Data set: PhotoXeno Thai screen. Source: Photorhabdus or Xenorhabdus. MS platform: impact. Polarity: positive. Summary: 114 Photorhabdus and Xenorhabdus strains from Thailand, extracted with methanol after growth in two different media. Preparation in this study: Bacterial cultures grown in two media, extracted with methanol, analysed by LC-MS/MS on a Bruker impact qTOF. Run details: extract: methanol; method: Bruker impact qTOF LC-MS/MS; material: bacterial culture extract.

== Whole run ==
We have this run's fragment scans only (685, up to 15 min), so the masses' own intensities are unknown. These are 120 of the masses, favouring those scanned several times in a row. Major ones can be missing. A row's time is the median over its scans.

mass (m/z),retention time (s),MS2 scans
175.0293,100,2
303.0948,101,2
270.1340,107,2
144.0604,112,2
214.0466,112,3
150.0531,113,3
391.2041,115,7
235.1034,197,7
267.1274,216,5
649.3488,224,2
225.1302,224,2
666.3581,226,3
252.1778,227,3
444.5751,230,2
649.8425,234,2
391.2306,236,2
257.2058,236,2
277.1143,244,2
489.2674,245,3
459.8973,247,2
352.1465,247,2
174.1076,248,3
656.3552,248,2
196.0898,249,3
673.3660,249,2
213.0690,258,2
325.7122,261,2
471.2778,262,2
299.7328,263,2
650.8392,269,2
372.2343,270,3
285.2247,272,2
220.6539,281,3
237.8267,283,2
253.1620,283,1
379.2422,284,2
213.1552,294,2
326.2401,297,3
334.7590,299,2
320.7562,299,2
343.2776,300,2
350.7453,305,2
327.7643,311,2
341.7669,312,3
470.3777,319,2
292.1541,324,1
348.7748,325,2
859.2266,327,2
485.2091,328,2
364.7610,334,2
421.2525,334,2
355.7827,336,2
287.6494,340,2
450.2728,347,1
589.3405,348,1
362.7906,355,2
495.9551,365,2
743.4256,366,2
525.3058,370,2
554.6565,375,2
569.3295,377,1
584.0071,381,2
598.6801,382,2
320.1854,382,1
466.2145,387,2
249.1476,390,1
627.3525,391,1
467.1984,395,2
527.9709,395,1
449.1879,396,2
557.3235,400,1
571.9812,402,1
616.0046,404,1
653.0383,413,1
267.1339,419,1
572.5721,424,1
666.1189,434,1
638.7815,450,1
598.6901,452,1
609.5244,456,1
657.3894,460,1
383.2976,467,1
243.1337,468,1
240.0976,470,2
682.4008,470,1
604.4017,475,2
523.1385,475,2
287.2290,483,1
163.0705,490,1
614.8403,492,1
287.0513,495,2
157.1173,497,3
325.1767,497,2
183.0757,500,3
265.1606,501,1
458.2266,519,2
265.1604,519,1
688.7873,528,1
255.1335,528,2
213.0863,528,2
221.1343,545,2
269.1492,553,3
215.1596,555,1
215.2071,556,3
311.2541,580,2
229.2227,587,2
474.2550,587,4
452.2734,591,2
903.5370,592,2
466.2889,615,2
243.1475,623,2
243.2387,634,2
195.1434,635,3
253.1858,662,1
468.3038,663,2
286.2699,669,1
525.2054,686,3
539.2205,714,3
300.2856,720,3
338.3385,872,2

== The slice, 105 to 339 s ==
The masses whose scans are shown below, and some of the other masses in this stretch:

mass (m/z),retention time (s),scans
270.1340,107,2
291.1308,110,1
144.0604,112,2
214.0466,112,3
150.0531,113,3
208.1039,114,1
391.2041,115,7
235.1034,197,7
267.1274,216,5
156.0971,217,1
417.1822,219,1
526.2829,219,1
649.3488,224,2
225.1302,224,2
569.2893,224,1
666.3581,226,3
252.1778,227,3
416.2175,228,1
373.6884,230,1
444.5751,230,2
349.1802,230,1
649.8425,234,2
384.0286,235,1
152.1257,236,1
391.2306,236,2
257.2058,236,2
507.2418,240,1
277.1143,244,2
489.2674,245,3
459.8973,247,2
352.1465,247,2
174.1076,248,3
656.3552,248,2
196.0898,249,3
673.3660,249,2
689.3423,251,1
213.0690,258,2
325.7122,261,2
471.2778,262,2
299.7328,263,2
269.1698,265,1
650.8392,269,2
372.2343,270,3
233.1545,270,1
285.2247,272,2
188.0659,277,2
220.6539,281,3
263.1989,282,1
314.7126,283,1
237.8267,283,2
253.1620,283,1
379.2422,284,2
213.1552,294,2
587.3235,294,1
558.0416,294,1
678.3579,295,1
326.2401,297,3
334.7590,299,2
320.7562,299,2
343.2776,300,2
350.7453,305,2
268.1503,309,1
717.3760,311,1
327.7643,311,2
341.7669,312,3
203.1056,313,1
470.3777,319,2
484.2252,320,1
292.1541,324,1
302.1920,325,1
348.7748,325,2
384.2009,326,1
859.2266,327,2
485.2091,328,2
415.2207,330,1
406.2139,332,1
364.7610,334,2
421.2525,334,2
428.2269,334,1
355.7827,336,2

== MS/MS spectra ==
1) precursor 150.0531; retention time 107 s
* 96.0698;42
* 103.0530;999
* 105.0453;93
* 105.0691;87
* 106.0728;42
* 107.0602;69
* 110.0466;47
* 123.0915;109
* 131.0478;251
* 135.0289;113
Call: Tentative composition C8H8NO2+. A better scan would help confirm this.

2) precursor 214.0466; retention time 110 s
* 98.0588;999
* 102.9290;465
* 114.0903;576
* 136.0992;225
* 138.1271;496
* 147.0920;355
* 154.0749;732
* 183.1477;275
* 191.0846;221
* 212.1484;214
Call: Tentative composition C10H9NNaO3+. This ion alone may not settle the call. Much of the strong signal is not assigned to this ion.

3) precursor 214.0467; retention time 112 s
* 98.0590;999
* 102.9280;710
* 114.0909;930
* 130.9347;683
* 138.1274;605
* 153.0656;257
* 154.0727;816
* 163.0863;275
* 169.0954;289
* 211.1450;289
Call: Tentative composition C7H13NNaO3S+. This ion alone may not settle the call. Much of the strong signal is not assigned to this ion.

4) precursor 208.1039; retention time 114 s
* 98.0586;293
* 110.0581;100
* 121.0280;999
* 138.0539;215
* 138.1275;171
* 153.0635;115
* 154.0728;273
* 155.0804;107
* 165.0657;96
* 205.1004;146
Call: Mass differences fit 3 H2O to 154.0728.

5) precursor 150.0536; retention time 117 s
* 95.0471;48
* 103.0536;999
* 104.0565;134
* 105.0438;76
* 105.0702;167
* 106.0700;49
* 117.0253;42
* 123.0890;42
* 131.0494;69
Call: Tentative composition C8H8NO2+. A better scan would help confirm this.

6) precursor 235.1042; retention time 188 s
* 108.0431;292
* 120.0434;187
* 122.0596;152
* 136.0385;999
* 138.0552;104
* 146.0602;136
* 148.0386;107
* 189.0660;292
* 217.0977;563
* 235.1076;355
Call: C12H15N2O3+; most likely C12H14N2O3 as [M+H]+. No structure assigned.
Fragment ions: 235.1076 precursor; 217.0977 C12H13N2O2+ (H2O lost); 189.0660 C10H9N2O2+ (C2H6O lost); 148.0386 C8H6NO2+ (C4H9NO lost); 146.0602 C9H8NO+ (C3H7NO2 lost); 138.0552 C7H8NO2+ (C5H7NO lost); 136.0385 C7H6NO2+ (C5H9NO lost); 122.0596 C7H8NO+; 120.0434 C7H6NO+; 108.0431 C6H6NO+

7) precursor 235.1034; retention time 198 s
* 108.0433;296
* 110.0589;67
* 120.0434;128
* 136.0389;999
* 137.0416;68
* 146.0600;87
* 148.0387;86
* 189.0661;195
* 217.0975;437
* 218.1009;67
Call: C12H15N2O3+; most likely C12H14N2O3 as [M+H]+. No structure assigned.
Fragment ions: 217.0975 C12H13N2O2+ (H2O lost); 189.0661 C10H9N2O2+ (C2H6O lost); 148.0387 C8H6NO2+ (C4H9NO lost); 146.0600 C9H8NO+ (C3H7NO2 lost); 136.0389 C7H6NO2+ (C5H9NO lost); 120.0434 C7H6NO+; 110.0589 C6H8NO+; 108.0433 C6H6NO+

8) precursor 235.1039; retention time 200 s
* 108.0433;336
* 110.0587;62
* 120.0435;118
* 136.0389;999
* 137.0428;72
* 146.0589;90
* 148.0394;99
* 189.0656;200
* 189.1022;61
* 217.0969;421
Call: C12H15N2O3+; most likely C12H14N2O3 as [M+H]+. No structure assigned.
Fragment ions: 217.0969 C12H13N2O2+ (H2O lost); 189.1022 C11H13N2O+ (CH2O2 lost); 189.0656 C10H9N2O2+ (C2H6O lost); 148.0394 C8H6NO2+ (C4H9NO lost); 146.0589 C9H8NO+ (C3H7NO2 lost); 136.0389 C7H6NO2+ (C5H9NO lost); 120.0435 C7H6NO+; 110.0587 C6H8NO+; 108.0433 C6H6NO+

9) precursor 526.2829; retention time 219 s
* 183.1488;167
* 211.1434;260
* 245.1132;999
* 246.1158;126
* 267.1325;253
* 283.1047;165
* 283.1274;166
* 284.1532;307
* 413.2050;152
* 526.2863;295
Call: C24H40N5O8+; most likely C24H39N5O8 as [M+H]+. No structure assigned. Likely class: Polypeptides.
Fragment ions: 526.2863 precursor; 284.1532 C8H22N5O6+; 283.1274 C13H19N2O5+; 267.1325 C13H19N2O4+; 211.1434 C11H19N2O2+; 183.1488 C10H19N2O+

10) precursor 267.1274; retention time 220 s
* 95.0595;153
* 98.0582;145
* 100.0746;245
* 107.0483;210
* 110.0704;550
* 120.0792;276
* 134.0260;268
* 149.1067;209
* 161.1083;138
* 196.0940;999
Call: Unassigned.

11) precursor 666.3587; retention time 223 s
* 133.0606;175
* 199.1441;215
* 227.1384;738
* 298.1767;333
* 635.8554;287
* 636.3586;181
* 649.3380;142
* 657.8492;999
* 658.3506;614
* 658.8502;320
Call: Mass differences fit NH3 to 649.3380.

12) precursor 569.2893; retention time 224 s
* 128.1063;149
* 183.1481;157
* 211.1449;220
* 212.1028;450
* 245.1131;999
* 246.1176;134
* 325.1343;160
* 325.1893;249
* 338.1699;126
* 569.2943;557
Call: C25H41N6O9+; most likely C25H40N6O9 as [M+H]+. No structure assigned. Likely class: Peptidomimetics.
Fragment ions: 569.2943 precursor; 338.1699 C16H24N3O5+; 325.1893 C20H25N2O2+; 212.1028 C9H14N3O3+; 183.1481 C10H19N2O+; 128.1063 C7H14NO+

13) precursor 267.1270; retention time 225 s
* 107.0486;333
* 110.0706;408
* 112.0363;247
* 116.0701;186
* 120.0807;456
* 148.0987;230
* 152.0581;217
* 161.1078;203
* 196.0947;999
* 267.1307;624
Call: No annotation.

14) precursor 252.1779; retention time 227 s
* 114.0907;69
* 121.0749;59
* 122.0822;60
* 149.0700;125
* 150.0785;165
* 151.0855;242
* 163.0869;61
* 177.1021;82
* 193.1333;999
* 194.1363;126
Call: C12H22N5O+; most likely C12H21N5O as [M+H]+. No structure assigned. A better scan would help confirm this.
Fragment ions: 193.1333 C11H17N2O+ (CH5N3 lost); 177.1021 C10H13N2O+ (C2H9N3 lost); 163.0869 C9H11N2O+ (C3H11N3 lost); 151.0855 C8H11N2O+; 149.0700 C8H9N2O+; 121.0749 C7H9N2+; 114.0907 C6H12NO+
Possible structures for C12H21N5O [M+H]+ (probability): CC(C)C1C(=O)C(CCCNC(=N)N)=NC=C1N (0.15); CCC(C)c1ncc(CCCNC(=N)N)[nH]c1=O (in silico) (0.06); Arglecin, CC(C)Cc1ncc(CCCNC(=N)N)[nH]c1=O (0.05); other (0.74)

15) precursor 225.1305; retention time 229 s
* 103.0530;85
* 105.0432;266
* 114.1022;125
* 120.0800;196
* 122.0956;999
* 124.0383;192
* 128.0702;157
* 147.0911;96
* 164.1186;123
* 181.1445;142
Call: Tentative composition C10H17N4O2+. The call may need more than this one scan.
Fragment ions: 181.1445 C9H17N4+ (CO2 lost); 164.1186 C9H14N3+ (CH3NO2 lost); 147.0911 C9H11N2+ (CH6N2O2 lost); 128.0702 C6H10NO2+ (C4H7N3 lost); 124.0383 C6H6NO2+; 122.0956 C8H12N+; 120.0800 C8H10N+; 114.1022 C5H12N3+; 105.0432 C6H5N2+; 103.0530 C8H7+

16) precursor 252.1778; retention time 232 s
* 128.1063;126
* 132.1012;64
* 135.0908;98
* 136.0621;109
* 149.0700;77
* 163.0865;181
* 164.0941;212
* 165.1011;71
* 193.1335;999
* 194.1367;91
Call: C12H22N5O+; most likely C12H21N5O as [M+H]+. No structure assigned. Likely class: Diazines. A better scan would help confirm this.
Fragment ions: 193.1335 C11H17N2O+ (CH5N3 lost); 165.1011 C9H13N2O+ (C3H9N3 lost); 163.0865 C9H11N2O+ (C3H11N3 lost); 149.0700 C8H9N2O+; 135.0908 C8H11N2+; 128.1063 C7H14NO+
Possible structures for C12H21N5O [M+H]+ (probability): CC(C)C1C(=O)C(CCCNC(=N)N)=NC=C1N (0.17); CCC(C)c1ncc(CCCNC(=N)N)[nH]c1=O (in silico) (0.07); Arglecin, CC(C)Cc1ncc(CCCNC(=N)N)[nH]c1=O (0.05); other (0.71)

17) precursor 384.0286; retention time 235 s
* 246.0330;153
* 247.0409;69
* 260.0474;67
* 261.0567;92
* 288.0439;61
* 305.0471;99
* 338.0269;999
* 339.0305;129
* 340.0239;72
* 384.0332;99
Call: C14H14N3O6S2+; most likely C14H13N3O6S2 as [M+H]+. No structure assigned. Likely class: Carboxylic acids and derivatives.
Fragment ions: 384.0332 precursor; 338.0269 C13H12N3O4S2+ (CH2O2 lost); 260.0474 C12H10N3O2S+; 247.0409 C13H11O3S+

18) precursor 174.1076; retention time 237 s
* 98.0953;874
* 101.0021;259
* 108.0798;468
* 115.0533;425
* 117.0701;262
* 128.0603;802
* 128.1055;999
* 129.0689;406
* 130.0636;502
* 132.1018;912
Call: No annotation.

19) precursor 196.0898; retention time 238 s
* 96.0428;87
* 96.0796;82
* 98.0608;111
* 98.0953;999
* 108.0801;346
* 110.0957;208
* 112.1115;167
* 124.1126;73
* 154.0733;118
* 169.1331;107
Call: Formula candidates: C9H14N3S+ 0.14.

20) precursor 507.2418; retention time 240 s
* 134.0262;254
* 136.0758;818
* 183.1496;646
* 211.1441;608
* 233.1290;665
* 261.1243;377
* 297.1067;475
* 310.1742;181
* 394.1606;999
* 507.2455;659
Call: C24H35N4O8+; most likely C24H34N4O8 as [M+H]+. No structure assigned.
Fragment ions: 507.2455 precursor; 310.1742 C15H24N3O4+; 297.1067 C13H17N2O6+; 211.1441 C11H19N2O2+; 183.1496 C10H19N2O+; 136.0758 C8H10NO+
Possible structures for C24H34N4O8 [M+H]+ (probability): CC(C)CC(N)C(=O)N1CCCC1C(=O)NC(Cc1ccc(O)cc1)C(=O)NC(CC(=O)O)C(=O)O (in silico) (0.08); CCC(C)C(N)C(=O)N1CCCC1C(=O)NC(Cc1ccc(O)cc1)C(=O)NC(CC(=O)O)C(=O)O (in silico) (0.05); other (0.87)

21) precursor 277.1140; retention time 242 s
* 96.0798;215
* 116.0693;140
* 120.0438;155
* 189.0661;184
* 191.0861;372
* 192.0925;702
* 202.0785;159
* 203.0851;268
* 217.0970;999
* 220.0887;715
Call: Reads as calcium adduct ion (CaC11H25O3S+).

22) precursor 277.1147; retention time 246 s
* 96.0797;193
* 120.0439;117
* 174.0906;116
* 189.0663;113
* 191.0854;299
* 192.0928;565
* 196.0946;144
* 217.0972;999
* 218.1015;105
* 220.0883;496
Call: Reads as calcium adduct ion (CaC11H25O3S+).

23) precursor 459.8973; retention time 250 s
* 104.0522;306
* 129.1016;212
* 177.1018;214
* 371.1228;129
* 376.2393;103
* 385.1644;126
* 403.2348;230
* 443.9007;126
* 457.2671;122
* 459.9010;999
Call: No confident match or formula.

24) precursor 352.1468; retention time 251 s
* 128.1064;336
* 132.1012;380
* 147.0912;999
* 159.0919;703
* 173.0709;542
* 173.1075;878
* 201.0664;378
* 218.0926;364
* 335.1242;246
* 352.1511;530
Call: Tentatively Cc1cc2nc(C(N)=O)c(=O)n(CC(O)C(O)C(O)CO)c2cc1C (C16H21N3O6, [M+H]+).
Fragment ions: 352.1511 precursor; 335.1242 C16H19N2O6+ (NH3 lost); 201.0664 C11H9N2O2+; 173.1075 C11H13N2+; 173.0709 C10H9N2O+; 159.0919 C10H11N2+; 147.0912 C9H11N2+; 132.1012 C6H14NO2+; 128.1064 C7H14NO+
Possible structures for C16H21N3O6 [M+H]+ (probability): Cc1cc2nc(C(N)=O)c(=O)n(CC(O)C(O)C(O)CO)c2cc1C (0.60); Cc1ccc2nc(C(N)=O)c(=O)n(CC(O)C(O)C(O)CO)c2c1C (0.08); other (0.32)

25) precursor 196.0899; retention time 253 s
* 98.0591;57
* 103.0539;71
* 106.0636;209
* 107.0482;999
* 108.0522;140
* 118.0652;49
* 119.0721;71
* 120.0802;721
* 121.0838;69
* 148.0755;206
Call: Formula candidates: C9H14N3S+ 0.10.

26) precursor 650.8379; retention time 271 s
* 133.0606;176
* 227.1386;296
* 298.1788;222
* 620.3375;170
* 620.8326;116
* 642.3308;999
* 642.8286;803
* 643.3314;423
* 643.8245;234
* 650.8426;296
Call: Mass differences fit CH2O to 620.8326.

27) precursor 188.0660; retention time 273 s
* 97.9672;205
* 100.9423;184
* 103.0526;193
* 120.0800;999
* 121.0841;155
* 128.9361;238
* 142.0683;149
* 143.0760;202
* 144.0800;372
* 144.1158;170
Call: The ion is C9H11NNaO2+. This ion alone may not settle the call. Much of the strong signal is not assigned to this ion.

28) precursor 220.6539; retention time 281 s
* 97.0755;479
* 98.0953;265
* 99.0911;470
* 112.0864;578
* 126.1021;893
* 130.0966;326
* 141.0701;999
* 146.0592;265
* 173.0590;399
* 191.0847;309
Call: No annotation.

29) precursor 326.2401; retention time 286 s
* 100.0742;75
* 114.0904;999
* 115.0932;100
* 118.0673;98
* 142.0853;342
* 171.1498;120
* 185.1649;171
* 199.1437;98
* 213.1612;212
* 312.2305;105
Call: Formula candidates: C17H32N3O3+ 0.24.

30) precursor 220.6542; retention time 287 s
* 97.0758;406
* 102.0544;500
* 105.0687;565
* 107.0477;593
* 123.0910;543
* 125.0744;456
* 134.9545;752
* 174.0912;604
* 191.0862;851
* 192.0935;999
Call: No confident match or formula.

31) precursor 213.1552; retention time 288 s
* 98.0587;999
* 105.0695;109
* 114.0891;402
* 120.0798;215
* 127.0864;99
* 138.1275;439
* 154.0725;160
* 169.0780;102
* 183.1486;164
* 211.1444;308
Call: Low-mass fragments fit 138.1275 C9H16N+.

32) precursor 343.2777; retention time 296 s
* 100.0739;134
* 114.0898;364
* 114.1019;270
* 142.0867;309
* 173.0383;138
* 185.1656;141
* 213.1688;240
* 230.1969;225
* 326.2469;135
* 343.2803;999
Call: Tentative composition C16H35N6O2+. A better scan would help confirm this.
Fragment ions: 343.2803 precursor; 230.1969 C10H24N5O+; 213.1688 C10H21N4O+; 185.1656 C10H21N2O+; 142.0867 C7H12NO2+; 114.1019 C5H12N3+; 114.0898 C6H12NO+

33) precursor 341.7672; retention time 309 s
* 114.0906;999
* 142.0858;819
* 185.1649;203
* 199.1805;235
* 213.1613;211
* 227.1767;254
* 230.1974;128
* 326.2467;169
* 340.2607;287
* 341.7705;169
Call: Unassigned.

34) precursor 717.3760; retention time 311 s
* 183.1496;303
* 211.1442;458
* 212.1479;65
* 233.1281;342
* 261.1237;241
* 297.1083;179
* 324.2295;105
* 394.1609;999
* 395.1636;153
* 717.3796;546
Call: C35H53N6O10+; most likely C35H52N6O10 as [M+H]+. No structure assigned. Likely class: Peptidomimetics.
Fragment ions: 717.3796 precursor; 233.1281 C13H17N2O2+; 211.1442 C11H19N2O2+; 183.1496 C10H19N2O+

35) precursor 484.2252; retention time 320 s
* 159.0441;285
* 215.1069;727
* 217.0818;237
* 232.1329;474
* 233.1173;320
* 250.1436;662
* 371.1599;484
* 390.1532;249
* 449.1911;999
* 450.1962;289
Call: C22H34N3O9+; most likely C22H30N2O9 as [M+NH4]+. No structure assigned.
Fragment ions: 449.1911 C22H29N2O8+ (H2O + NH3 lost); 390.1532 C20H24NO7+; 371.1599 C20H23N2O5+; 250.1436 C14H20NO3+; 233.1173 C14H17O3+; 232.1329 C14H18NO2+; 217.0818 C8H13N2O5+; 215.1069 C14H15O2+; 159.0441 C10H7O2+

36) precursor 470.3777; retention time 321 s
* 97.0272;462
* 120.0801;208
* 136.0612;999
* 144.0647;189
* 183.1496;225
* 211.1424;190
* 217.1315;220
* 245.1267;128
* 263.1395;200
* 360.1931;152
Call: Not annotated.

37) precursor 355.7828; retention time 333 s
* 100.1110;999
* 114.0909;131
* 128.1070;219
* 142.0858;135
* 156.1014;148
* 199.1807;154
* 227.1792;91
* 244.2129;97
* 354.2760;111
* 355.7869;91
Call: Low-mass fragments fit 100.1110 C6H14N+.

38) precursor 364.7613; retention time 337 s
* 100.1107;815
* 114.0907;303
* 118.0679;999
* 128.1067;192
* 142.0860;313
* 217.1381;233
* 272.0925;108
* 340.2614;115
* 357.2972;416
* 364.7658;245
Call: Low-mass fragments fit 100.1107 C6H14N+.

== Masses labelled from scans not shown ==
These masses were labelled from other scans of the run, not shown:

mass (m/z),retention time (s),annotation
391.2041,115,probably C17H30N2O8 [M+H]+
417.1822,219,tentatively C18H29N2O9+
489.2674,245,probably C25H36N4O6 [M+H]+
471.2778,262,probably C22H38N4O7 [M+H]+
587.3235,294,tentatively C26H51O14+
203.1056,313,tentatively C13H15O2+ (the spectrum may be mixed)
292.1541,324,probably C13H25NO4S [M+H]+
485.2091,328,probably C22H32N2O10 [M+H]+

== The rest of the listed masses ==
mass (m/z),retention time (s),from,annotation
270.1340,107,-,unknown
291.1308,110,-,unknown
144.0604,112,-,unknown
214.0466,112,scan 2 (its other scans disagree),tentatively C10H9NNaO3+ (the spectrum may be mixed)
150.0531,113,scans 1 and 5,tentatively C8H8NO2+
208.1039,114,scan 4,unknown
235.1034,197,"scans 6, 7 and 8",probably C12H14N2O3 [M+H]+
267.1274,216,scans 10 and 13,unknown
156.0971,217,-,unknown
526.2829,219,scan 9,probably C24H39N5O8 [M+H]+
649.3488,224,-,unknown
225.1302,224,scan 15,tentatively C10H17N4O2+
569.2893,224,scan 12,probably C25H40N6O9 [M+H]+
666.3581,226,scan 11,unknown
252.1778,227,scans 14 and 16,probably C12H21N5O [M+H]+
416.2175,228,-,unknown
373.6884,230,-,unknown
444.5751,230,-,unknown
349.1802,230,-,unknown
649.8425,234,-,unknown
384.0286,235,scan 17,probably C14H13N3O6S2 [M+H]+
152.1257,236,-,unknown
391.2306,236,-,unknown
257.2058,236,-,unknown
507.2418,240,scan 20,probably C24H34N4O8 [M+H]+
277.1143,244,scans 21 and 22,probably a calcium adduct ion
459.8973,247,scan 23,unknown
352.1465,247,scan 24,"tentatively Cc1cc2nc(C(N)=O)c(=O)n(CC(O)C(O)C(O)CO)c2cc1C, C16H21N3O6 [M+H]+"
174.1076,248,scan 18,unknown
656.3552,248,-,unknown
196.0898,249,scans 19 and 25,unknown
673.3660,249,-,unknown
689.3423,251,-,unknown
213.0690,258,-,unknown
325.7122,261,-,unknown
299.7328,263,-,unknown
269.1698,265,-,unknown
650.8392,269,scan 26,unknown
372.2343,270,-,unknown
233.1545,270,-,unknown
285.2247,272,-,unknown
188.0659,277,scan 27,probably C9H11NNaO2+ (the spectrum may be mixed)
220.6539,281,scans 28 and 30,unknown
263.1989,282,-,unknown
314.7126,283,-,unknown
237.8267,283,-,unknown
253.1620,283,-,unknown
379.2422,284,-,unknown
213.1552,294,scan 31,unknown
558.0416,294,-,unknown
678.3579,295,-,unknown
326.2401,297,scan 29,unknown
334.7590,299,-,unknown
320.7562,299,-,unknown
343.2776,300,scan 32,tentatively C16H35N6O2+
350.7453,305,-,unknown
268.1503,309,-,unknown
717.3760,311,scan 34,probably C35H52N6O10 [M+H]+
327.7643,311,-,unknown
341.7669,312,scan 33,unknown
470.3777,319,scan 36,unknown
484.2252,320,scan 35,probably C22H30N2O9 [M+NH4]+
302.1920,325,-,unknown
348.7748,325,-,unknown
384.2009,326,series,"likely a PEG-type polymer or detergent, one of a series 44.026 Da apart in neutral mass"
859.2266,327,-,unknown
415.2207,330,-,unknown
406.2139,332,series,"likely a PEG-type polymer or detergent, one of a series 44.026 Da apart in neutral mass"
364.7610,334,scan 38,unknown
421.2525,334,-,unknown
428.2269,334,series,"likely a PEG-type polymer or detergent, one of a series 44.026 Da apart in neutral mass"
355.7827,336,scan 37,unknown